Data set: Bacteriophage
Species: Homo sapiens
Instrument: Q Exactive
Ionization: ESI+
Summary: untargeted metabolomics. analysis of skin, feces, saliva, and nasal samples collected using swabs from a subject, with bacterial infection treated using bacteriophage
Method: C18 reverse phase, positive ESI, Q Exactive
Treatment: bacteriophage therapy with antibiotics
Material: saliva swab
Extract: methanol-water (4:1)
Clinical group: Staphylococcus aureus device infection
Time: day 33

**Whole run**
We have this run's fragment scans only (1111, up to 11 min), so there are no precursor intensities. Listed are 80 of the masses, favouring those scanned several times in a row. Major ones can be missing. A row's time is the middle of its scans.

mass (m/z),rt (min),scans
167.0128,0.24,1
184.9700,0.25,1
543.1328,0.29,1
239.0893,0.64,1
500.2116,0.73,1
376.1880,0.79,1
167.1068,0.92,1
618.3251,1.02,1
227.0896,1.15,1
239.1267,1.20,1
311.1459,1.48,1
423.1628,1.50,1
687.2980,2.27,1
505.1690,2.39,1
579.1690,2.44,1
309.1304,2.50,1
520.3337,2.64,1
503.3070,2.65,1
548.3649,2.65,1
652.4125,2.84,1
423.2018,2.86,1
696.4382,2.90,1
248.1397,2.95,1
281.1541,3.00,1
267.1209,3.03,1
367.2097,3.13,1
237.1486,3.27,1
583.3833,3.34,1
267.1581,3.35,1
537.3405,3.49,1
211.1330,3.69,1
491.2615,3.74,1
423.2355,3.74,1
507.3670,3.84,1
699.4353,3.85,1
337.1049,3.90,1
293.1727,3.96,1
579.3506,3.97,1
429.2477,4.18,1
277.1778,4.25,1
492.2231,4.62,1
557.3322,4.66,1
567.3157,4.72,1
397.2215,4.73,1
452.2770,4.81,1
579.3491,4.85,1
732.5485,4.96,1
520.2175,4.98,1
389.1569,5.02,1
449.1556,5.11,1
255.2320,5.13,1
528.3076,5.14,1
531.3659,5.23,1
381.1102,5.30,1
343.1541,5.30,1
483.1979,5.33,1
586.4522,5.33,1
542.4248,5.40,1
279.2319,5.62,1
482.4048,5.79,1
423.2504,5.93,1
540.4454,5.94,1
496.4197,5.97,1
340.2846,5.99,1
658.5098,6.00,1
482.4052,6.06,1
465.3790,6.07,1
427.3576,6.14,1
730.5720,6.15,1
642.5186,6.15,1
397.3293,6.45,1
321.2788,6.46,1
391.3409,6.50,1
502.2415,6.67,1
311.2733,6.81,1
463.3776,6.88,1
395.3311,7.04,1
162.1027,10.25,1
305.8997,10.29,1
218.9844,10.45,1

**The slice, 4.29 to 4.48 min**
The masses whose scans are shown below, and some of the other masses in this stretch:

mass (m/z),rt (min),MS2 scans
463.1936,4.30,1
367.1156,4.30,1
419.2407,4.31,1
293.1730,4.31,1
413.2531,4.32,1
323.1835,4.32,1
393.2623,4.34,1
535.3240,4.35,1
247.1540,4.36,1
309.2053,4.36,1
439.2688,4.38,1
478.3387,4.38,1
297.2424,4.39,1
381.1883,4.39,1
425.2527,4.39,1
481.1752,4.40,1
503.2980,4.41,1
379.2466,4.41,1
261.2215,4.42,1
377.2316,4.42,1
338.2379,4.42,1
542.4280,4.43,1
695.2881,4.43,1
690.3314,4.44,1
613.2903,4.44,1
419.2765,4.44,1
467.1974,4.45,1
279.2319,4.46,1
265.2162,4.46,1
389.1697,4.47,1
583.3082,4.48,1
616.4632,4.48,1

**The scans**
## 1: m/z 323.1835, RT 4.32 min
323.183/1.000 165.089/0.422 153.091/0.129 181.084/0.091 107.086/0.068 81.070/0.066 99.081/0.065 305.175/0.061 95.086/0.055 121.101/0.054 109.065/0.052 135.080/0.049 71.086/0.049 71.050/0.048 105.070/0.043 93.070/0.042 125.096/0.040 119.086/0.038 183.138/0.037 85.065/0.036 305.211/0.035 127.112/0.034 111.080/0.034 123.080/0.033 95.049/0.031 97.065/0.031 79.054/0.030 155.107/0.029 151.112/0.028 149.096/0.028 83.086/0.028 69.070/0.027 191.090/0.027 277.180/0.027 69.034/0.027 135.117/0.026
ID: By mass alone: 155.107 C9H15O2+, 151.112 C10H15O+, 135.117 C10H15+, 135.080 C9H11O+, 127.112 C8H15O+, 125.096 C8H13O+, 123.080 C8H11O+, 121.101 C9H13+, 119.086 C9H11+, 111.080 C7H11O+, 109.065 C7H9O+, 107.086 C8H11+, 105.070 C8H9+, 99.081 C6H11O+, 97.065 C6H9O+, 95.086 C7H11+, 95.049 C6H7O+, 93.070 C7H9+, 85.065 C5H9O+, 83.086 C6H11+, 81.070 C6H9+, 79.054 C6H7+, 71.086 C5H11+, 71.050 C4H7O+, 69.070 C5H9+, 69.034 C4H5O+. Candidate ion formulas, none certain: C16H28NaO5+, score 0.32. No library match.

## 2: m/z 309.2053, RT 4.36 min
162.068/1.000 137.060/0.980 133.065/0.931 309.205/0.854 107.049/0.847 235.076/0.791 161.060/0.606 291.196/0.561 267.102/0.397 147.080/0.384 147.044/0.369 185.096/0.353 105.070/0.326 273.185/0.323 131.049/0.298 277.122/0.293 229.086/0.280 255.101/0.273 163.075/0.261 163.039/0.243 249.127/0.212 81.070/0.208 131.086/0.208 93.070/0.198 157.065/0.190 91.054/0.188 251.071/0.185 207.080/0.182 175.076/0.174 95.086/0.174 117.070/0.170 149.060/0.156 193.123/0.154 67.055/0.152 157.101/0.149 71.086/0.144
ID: Best ion formula, uncertain: C18H29O4+. This scan alone may not settle the call.
Peaks:
  309.205 C18H29O4+ (precursor)
  291.196 C18H27O3+ (H2O lost)
  273.185 C18H25O2+ (2 H2O lost)
  193.123 C12H17O2+
  163.075 C10H11O2+
  163.039 C9H7O3+
  162.068 C10H10O2+•
  161.060 C10H9O2+
  157.101 C12H13+
  157.065 C11H9O+
  149.060 C9H9O2+
  147.080 C10H11O+
  147.044 C9H7O2+
  137.060 C8H9O2+
  133.065 C9H9O+
  131.086 C10H11+
  131.049 C9H7O+
  117.070 C9H9+
  107.049 C7H7O+
  105.070 C8H9+
  95.086 C7H11+
  93.070 C7H9+
  91.054 C7H7+
  81.070 C6H9+
  71.086 C5H11+
  67.055 C5H7+

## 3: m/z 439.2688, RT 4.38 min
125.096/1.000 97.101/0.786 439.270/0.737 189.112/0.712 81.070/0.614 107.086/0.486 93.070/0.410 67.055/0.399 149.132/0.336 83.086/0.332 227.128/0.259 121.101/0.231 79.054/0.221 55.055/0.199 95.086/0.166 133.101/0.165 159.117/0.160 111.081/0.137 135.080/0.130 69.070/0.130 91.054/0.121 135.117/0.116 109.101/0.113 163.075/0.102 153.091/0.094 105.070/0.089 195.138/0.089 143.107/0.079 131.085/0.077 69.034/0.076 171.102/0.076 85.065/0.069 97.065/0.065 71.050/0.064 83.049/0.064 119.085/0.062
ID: Best ion formula, uncertain: C24H39O7+.
Peaks:
  439.270 C24H39O7+ (precursor)
  227.128 C12H19O4+
  195.138 C12H19O2+
  189.112 C9H17O4+
  171.102 C9H15O3+
  163.075 C10H11O2+
  159.117 C12H15+
  153.091 C9H13O2+
  149.132 C11H17+
  143.107 C8H15O2+
  135.117 C10H15+
  135.080 C9H11O+
  133.101 C10H13+
  131.085 C10H11+
  125.096 C8H13O+
  121.101 C9H13+
  119.085 C9H11+
  111.081 C7H11O+
  109.101 C8H13+
  107.086 C8H11+
  105.070 C8H9+
  97.101 C7H13+
  97.065 C6H9O+
  95.086 C7H11+
  93.070 C7H9+
  91.054 C7H7+
  85.065 C5H9O+
  83.086 C6H11+
  83.049 C5H7O+
  81.070 C6H9+
  79.054 C6H7+
  71.050 C4H7O+
  69.070 C5H9+
  69.034 C4H5O+
  67.055 C5H7+
  55.055 C4H7+

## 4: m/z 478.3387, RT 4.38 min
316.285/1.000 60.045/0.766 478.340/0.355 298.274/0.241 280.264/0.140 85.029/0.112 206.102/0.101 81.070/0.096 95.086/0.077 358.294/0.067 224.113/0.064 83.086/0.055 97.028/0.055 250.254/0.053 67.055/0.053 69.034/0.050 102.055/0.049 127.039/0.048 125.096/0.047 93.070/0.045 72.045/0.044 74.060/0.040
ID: Tentatively the lipid HexCer 18:0;O2 (C24H47NO8, [M+H]+).
Peaks:
  478.340 C24H48NO8+ (precursor)
  316.285 C18H38NO3+
  298.274 C18H36NO2+
  280.264 C18H34NO+
  250.254 C17H32N+
  224.113 C8H18NO6+
  206.102 C8H16NO5+
  127.039 C6H7O3+
  125.096 C8H13O+
  102.055 C4H8NO2+
  97.028 C5H5O2+
  95.086 C7H11+
  93.070 C7H9+
  85.029 C4H5O2+
  83.086 C6H11+
  81.070 C6H9+
  74.060 C3H8NO+
  72.045 C3H6NO+
  69.034 C4H5O+
  67.055 C5H7+
  60.045 C2H6NO+

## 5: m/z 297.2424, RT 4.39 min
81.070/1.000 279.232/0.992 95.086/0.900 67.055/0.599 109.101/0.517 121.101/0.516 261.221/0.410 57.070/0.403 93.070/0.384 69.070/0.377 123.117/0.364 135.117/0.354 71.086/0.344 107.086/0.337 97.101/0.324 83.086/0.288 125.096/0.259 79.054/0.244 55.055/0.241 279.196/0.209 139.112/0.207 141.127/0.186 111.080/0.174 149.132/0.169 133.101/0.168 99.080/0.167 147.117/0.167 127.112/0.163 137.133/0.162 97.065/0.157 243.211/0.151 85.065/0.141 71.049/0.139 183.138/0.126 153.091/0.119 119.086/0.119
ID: Tentatively the lipid FA 18:1;O2 (C18H34O4, [M+H-H2O]+).
Peaks:
  279.232 C18H31O2+ (H2O lost)
  261.221 C18H29O+ (2 H2O lost)
  243.211 C18H27+ (3 H2O lost)
  183.138 C11H19O2+
  153.091 C9H13O2+
  149.132 C11H17+
  147.117 C11H15+
  141.127 C9H17O+
  139.112 C9H15O+
  137.133 C10H17+
  135.117 C10H15+
  133.101 C10H13+
  127.112 C8H15O+
  125.096 C8H13O+
  123.117 C9H15+
  121.101 C9H13+
  119.086 C9H11+
  111.080 C7H11O+
  109.101 C8H13+
  107.086 C8H11+
  99.080 C6H11O+
  97.101 C7H13+
  97.065 C6H9O+
  95.086 C7H11+
  93.070 C7H9+
  85.065 C5H9O+
  83.086 C6H11+
  81.070 C6H9+
  79.054 C6H7+
  71.086 C5H11+
  71.049 C4H7O+
  69.070 C5H9+
  67.055 C5H7+
  57.070 C4H9+
  55.055 C4H7+

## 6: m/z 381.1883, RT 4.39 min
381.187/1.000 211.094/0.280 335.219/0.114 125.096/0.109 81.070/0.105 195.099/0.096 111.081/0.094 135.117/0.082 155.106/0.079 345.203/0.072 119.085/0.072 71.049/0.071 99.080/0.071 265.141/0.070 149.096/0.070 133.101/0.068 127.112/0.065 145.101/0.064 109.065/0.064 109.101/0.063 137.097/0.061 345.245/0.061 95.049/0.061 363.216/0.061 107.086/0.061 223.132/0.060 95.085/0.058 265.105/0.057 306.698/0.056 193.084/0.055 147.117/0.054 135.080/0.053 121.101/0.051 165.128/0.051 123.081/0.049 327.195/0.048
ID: By mass alone: 165.128 C11H17O+, 155.106 C9H15O2+, 149.096 C10H13O+, 147.117 C11H15+, 145.101 C11H13+, 137.097 C9H13O+, 135.117 C10H15+, 133.101 C10H13+, 127.112 C8H15O+, 125.096 C8H13O+, 123.081 C8H11O+, 121.101 C9H13+, 119.085 C9H11+, 111.081 C7H11O+, 109.101 C8H13+, 109.065 C7H9O+, 107.086 C8H11+, 99.080 C6H11O+, 95.085 C7H11+, 95.049 C6H7O+, 81.070 C6H9+, 71.049 C4H7O+. No formula scored well. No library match.

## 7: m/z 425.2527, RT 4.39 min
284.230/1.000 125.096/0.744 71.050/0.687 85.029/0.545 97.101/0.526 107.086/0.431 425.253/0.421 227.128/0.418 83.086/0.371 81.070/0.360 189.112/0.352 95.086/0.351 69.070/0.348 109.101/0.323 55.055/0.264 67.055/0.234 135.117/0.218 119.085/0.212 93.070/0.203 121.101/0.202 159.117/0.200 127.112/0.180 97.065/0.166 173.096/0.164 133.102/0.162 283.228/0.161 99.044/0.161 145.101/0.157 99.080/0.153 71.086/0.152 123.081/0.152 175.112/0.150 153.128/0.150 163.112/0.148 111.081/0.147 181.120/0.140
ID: By mass alone: 163.112 C11H15O+, 159.117 C12H15+, 153.128 C10H17O+, 145.101 C11H13+, 135.117 C10H15+, 133.102 C10H13+, 127.112 C8H15O+, 125.096 C8H13O+, 123.081 C8H11O+, 121.101 C9H13+, 119.085 C9H11+, 111.081 C7H11O+, 109.101 C8H13+, 107.086 C8H11+, 99.080 C6H11O+, 99.044 C5H7O2+, 97.101 C7H13+, 97.065 C6H9O+, 95.086 C7H11+, 93.070 C7H9+, 85.029 C4H5O2+, 83.086 C6H11+, 81.070 C6H9+, 71.086 C5H11+, 71.050 C4H7O+, 69.070 C5H9+, 67.055 C5H7+, 55.055 C4H7+. No formula scored well. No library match.

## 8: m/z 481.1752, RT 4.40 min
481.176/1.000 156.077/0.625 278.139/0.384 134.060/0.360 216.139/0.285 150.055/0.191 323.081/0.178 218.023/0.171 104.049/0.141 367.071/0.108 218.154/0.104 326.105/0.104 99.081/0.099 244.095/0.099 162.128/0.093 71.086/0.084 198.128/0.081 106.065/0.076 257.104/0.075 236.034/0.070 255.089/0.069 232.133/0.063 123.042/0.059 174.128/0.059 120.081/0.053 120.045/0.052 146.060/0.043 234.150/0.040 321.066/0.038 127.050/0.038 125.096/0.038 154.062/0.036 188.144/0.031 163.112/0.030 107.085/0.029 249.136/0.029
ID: Likely formula C21H28N4O7S ([M+H]+, ion C21H29N4O7S+).
Peaks:
  481.176 C21H29N4O7S+ (precursor)
  367.071 C14H15N4O6S+
  326.105 C15H20NO5S+
  323.081 C13H15N4O4S+
  321.066 C13H13N4O4S+
  278.139 C15H20NO4+
  257.104 C13H13N4O2+
  234.150 C14H20NO2+
  232.133 C14H18NO2+
  218.154 C14H20NO+
  216.139 C14H18NO+
  198.128 C14H16N+
  188.144 C13H18N+
  174.128 C12H16N+
  163.112 C11H15O+
  162.128 C11H16N+
  156.077 C6H10N3O2+
  154.062 C6H8N3O2+
  150.055 C8H8NO2+
  146.060 C9H8NO+
  134.060 C8H8NO+
  127.050 C5H7N2O2+
  125.096 C8H13O+
  120.081 C8H10N+
  120.045 C7H6NO+
  107.085 C8H11+
  106.065 C7H8N+
  104.049 C7H6N+
  99.081 C6H11O+
  71.086 C5H11+

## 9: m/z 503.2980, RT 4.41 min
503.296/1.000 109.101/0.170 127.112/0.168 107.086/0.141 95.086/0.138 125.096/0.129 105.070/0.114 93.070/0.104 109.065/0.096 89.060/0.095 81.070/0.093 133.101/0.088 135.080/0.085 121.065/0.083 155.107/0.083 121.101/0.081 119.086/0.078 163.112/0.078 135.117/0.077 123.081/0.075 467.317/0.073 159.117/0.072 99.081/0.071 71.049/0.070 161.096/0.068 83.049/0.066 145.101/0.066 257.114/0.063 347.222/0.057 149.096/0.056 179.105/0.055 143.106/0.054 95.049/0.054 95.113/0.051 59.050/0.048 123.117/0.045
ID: Best ion formula, uncertain: C27H44NaO7+. This scan alone may not settle the call.
Peaks:
  503.296 C27H44NaO7+ (precursor)
  347.222 C21H31O4+
  179.105 C9H16NaO2+
  163.112 C11H15O+
  161.096 C11H13O+
  159.117 C12H15+
  155.107 C9H15O2+
  149.096 C10H13O+
  145.101 C11H13+
  143.106 C8H15O2+
  135.117 C10H15+
  135.080 C9H11O+
  133.101 C10H13+
  127.112 C8H15O+
  125.096 C8H13O+
  123.117 C9H15+
  123.081 C8H11O+
  121.101 C9H13+
  121.065 C8H9O+
  119.086 C9H11+
  109.101 C8H13+
  109.065 C7H9O+
  107.086 C8H11+
  105.070 C8H9+
  99.081 C6H11O+
  95.086 C7H11+
  95.049 C6H7O+
  93.070 C7H9+
  83.049 C5H7O+
  81.070 C6H9+
  71.049 C4H7O+
  59.050 C3H7O+

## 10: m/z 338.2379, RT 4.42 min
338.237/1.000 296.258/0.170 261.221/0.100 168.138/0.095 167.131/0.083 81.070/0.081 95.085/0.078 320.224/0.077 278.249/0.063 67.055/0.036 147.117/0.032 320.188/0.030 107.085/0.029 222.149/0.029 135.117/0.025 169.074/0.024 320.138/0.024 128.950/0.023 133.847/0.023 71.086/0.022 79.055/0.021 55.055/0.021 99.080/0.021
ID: By mass alone: 147.117 C11H15+, 135.117 C10H15+, 107.085 C8H11+, 99.080 C6H11O+, 95.085 C7H11+, 81.070 C6H9+, 79.055 C6H7+, 71.086 C5H11+, 67.055 C5H7+, 55.055 C4H7+. No formula scored well. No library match.

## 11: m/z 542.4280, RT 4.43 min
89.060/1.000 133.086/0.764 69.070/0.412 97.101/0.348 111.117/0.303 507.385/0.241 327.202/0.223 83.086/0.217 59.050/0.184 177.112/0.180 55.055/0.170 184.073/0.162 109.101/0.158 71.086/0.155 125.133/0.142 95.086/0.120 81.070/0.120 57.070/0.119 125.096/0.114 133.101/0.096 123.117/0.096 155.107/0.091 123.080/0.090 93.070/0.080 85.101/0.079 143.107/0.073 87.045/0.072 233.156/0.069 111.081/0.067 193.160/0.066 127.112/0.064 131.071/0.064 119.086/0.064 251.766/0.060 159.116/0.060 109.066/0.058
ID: Likely formula C27H56O9 ([M+NH4]+, ion C27H60NO9+). Class: Organooxygen compounds.
Peaks:
  327.202 C14H31O8+
  177.112 C8H17O4+
  159.116 C12H15+
  155.107 C9H15O2+
  143.107 C8H15O2+
  133.101 C10H13+
  133.086 C6H13O3+
  131.071 C6H11O3+
  127.112 C8H15O+
  125.133 C9H17+
  125.096 C8H13O+
  123.117 C9H15+
  123.080 C8H11O+
  119.086 C9H11+
  111.117 C8H15+
  111.081 C7H11O+
  109.101 C8H13+
  109.066 C7H9O+
  97.101 C7H13+
  95.086 C7H11+
  93.070 C7H9+
  89.060 C4H9O2+
  87.045 C4H7O2+
  85.101 C6H13+
  83.086 C6H11+
  81.070 C6H9+
  71.086 C5H11+
  69.070 C5H9+
  59.050 C3H7O+
  57.070 C4H9+
  55.055 C4H7+
Possible structures for C27H56O9 [M+NH4]+ (probability):
  0.09 CCCCCCCCCCCC(O)COCCOCCOCCOCCOCCOCCOCCO (in silico)
  0.05 CCCCCCCCCCCCOCOCCOCCOCCOCCOCCOCCOCCO
  0.86 something else

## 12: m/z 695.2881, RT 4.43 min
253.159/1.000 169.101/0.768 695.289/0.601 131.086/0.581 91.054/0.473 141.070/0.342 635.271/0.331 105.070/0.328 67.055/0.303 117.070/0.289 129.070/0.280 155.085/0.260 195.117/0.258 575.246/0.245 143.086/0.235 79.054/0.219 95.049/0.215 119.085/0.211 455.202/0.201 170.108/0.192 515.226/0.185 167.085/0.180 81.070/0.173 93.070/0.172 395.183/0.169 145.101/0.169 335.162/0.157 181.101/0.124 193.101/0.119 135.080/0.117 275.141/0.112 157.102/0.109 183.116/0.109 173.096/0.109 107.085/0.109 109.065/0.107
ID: Likely formula C32H48O15 ([M+Na]+, ion C32H48NaO15+). Another ion of the same compound would help confirm this.
Peaks:
  695.289 C32H48NaO15+ (precursor)
  635.271 C32H43O13+
  575.246 C28H40NaO11+
  515.226 C26H36NaO9+
  395.183 C22H28NaO5+
  335.162 C20H24NaO3+
  275.141 C18H20NaO+
  253.159 C18H21O+
  195.117 C15H15+
  193.101 C15H13+
  183.116 C14H15+
  181.101 C14H13+
  173.096 C12H13O+
  170.108 C13H14+•
  169.101 C13H13+
  167.085 C13H11+
  157.102 C12H13+
  155.085 C12H11+
  145.101 C11H13+
  143.086 C11H11+
  141.070 C11H9+
  135.080 C9H11O+
  131.086 C10H11+
  129.070 C10H9+
  119.085 C9H11+
  117.070 C9H9+
  109.065 C7H9O+
  107.085 C8H11+
  105.070 C8H9+
  95.049 C6H7O+
  93.070 C7H9+
  91.054 C7H7+
  81.070 C6H9+
  79.054 C6H7+
  67.055 C5H7+

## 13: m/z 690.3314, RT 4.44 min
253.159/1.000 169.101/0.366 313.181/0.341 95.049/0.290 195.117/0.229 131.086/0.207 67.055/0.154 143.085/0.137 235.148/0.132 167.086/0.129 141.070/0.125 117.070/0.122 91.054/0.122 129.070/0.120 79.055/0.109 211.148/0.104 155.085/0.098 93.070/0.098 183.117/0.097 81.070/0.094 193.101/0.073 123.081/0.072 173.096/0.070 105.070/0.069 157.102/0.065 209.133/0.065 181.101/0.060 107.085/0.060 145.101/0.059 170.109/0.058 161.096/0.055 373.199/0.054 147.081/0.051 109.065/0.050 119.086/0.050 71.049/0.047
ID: Appears at about the same time as scan 12, and together they fit one molecule, C32H48O15, as [M+Na]+ there and [M+NH4]+ here. So this ion is probably C32H52NO15+.
Peaks:
  313.181 C20H25O3+
  253.159 C18H21O+
  235.148 C18H19+
  211.148 C16H19+
  209.133 C16H17+
  195.117 C15H15+
  193.101 C15H13+
  183.117 C14H15+
  181.101 C14H13+
  173.096 C12H13O+
  169.101 C13H13+
  167.086 C13H11+
  161.096 C11H13O+
  157.102 C12H13+
  155.085 C12H11+
  147.081 C10H11O+
  145.101 C11H13+
  143.085 C11H11+
  141.070 C11H9+
  131.086 C10H11+
  129.070 C10H9+
  123.081 C8H11O+
  119.086 C9H11+
  117.070 C9H9+
  109.065 C7H9O+
  107.085 C8H11+
  105.070 C8H9+
  95.049 C6H7O+
  93.070 C7H9+
  91.054 C7H7+
  81.070 C6H9+
  79.055 C6H7+
  71.049 C4H7O+
  67.055 C5H7+

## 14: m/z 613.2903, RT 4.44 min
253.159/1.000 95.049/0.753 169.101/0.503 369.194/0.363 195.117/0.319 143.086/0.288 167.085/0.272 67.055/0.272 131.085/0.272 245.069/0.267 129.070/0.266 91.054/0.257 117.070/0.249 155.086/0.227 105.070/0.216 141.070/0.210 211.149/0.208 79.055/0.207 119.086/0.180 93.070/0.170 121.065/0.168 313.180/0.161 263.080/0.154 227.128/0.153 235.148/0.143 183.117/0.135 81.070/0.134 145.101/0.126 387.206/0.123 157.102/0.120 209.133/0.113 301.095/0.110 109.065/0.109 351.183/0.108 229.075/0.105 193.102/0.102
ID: By mass alone: 169.101 C13H13+, 157.102 C12H13+, 155.086 C12H11+, 145.101 C11H13+, 143.086 C11H11+, 141.070 C11H9+, 131.085 C10H11+, 129.070 C10H9+, 121.065 C8H9O+, 119.086 C9H11+, 117.070 C9H9+, 109.065 C7H9O+, 105.070 C8H9+, 95.049 C6H7O+, 93.070 C7H9+, 91.054 C7H7+, 81.070 C6H9+, 79.055 C6H7+, 67.055 C5H7+. Possible markers: 91.054 (benzyl or tropylium). Candidate ion formulas, none certain: C36H41N2O7+, score 0.11. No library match.

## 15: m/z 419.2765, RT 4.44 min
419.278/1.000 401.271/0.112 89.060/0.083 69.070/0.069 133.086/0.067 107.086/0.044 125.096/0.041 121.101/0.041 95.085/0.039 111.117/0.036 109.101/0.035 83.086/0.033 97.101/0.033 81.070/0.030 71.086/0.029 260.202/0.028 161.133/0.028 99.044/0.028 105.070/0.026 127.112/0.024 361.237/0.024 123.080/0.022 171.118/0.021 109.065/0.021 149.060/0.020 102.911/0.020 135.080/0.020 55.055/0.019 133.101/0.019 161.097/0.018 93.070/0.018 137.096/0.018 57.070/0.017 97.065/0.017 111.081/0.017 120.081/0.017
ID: By mass alone: 161.133 C12H17+, 137.096 C9H13O+, 135.080 C9H11O+, 133.101 C10H13+, 133.086 C6H13O3+, 127.112 C8H15O+, 125.096 C8H13O+, 123.080 C8H11O+, 121.101 C9H13+, 120.081 C8H10N+, 111.117 C8H15+, 111.081 C7H11O+, 109.101 C8H13+, 109.065 C7H9O+, 107.086 C8H11+, 105.070 C8H9+, 99.044 C5H7O2+, 97.101 C7H13+, 97.065 C6H9O+, 95.085 C7H11+, 93.070 C7H9+, 89.060 C4H9O2+, 83.086 C6H11+, 81.070 C6H9+, 71.086 C5H11+, 69.070 C5H9+, 57.070 C4H9+, 55.055 C4H7+. Possible markers: 133.086 (polyethylene glycol unit), 120.081 (phenylalanine immonium), 89.060 (polyethylene glycol unit). No formula scored well. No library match.

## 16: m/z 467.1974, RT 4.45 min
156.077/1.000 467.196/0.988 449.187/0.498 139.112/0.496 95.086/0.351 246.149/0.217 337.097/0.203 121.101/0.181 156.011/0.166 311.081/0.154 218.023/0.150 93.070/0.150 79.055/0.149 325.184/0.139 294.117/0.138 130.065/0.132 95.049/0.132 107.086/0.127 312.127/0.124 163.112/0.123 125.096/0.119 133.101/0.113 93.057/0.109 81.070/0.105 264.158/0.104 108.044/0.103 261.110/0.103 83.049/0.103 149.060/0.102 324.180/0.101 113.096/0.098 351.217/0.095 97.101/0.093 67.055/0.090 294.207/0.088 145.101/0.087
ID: Precursor loses H2O to 449.187. By mass alone: 163.112 C11H15O+, 156.077 C6H10N3O2+, 145.101 C11H13+, 139.112 C9H15O+, 133.101 C10H13+, 130.065 C9H8N+, 125.096 C8H13O+, 121.101 C9H13+, 113.096 C7H13O+, 108.044 C6H6NO+, 107.086 C8H11+, 97.101 C7H13+, 95.086 C7H11+, 95.049 C6H7O+, 93.070 C7H9+, 83.049 C5H7O+, 81.070 C6H9+, 79.055 C6H7+, 67.055 C5H7+. Candidate ion formulas, none certain: C21H31N4O6S+, score 0.10. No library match.

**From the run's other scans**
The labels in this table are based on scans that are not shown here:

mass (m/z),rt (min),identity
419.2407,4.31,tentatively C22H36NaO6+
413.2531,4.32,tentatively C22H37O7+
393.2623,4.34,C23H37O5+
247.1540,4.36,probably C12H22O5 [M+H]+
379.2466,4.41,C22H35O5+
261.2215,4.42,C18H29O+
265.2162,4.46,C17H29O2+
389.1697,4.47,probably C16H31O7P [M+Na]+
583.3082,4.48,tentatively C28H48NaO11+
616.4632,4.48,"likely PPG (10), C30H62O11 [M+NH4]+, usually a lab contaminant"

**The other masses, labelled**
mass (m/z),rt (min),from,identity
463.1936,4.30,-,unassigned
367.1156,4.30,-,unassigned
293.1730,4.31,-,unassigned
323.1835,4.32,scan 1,unassigned
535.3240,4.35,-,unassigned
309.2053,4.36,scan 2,tentatively C18H29O4+
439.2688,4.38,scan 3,tentatively C24H39O7+
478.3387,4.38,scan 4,"tentatively HexCer 18:0;O2, C24H47NO8 [M+H]+"
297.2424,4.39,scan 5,"tentatively FA 18:1;O2, C18H34O4 [M+H-H2O]+"
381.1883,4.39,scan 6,unassigned
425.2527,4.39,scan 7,unassigned
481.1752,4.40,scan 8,probably C21H28N4O7S [M+H]+
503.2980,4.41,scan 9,tentatively C27H44NaO7+
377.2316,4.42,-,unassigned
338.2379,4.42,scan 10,unassigned
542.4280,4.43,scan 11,probably C27H56O9 [M+NH4]+
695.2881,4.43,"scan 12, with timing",probably [M+Na]+ of the molecule that gives 690.3314 (C32H48O15)
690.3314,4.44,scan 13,probably C32H48O15 [M+NH4]+
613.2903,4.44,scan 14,unassigned
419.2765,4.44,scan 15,unassigned
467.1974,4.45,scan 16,unassigned
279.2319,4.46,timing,probably [M+H-2H2O]+ of the molecule that gives 297.2424 (tentatively FA 18:1;O2)

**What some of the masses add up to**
- At 4.39 min, 2 masses probably come from one molecule, tentatively FA 18:1;O2 (C18H34O4): 297.2424 [M+H-H2O]+ and 279.2319 [M+H-2H2O]+.
- At 4.44 min, 2 masses probably come from one molecule, C32H48O15: 690.3314 [M+NH4]+ and 695.2881 [M+Na]+.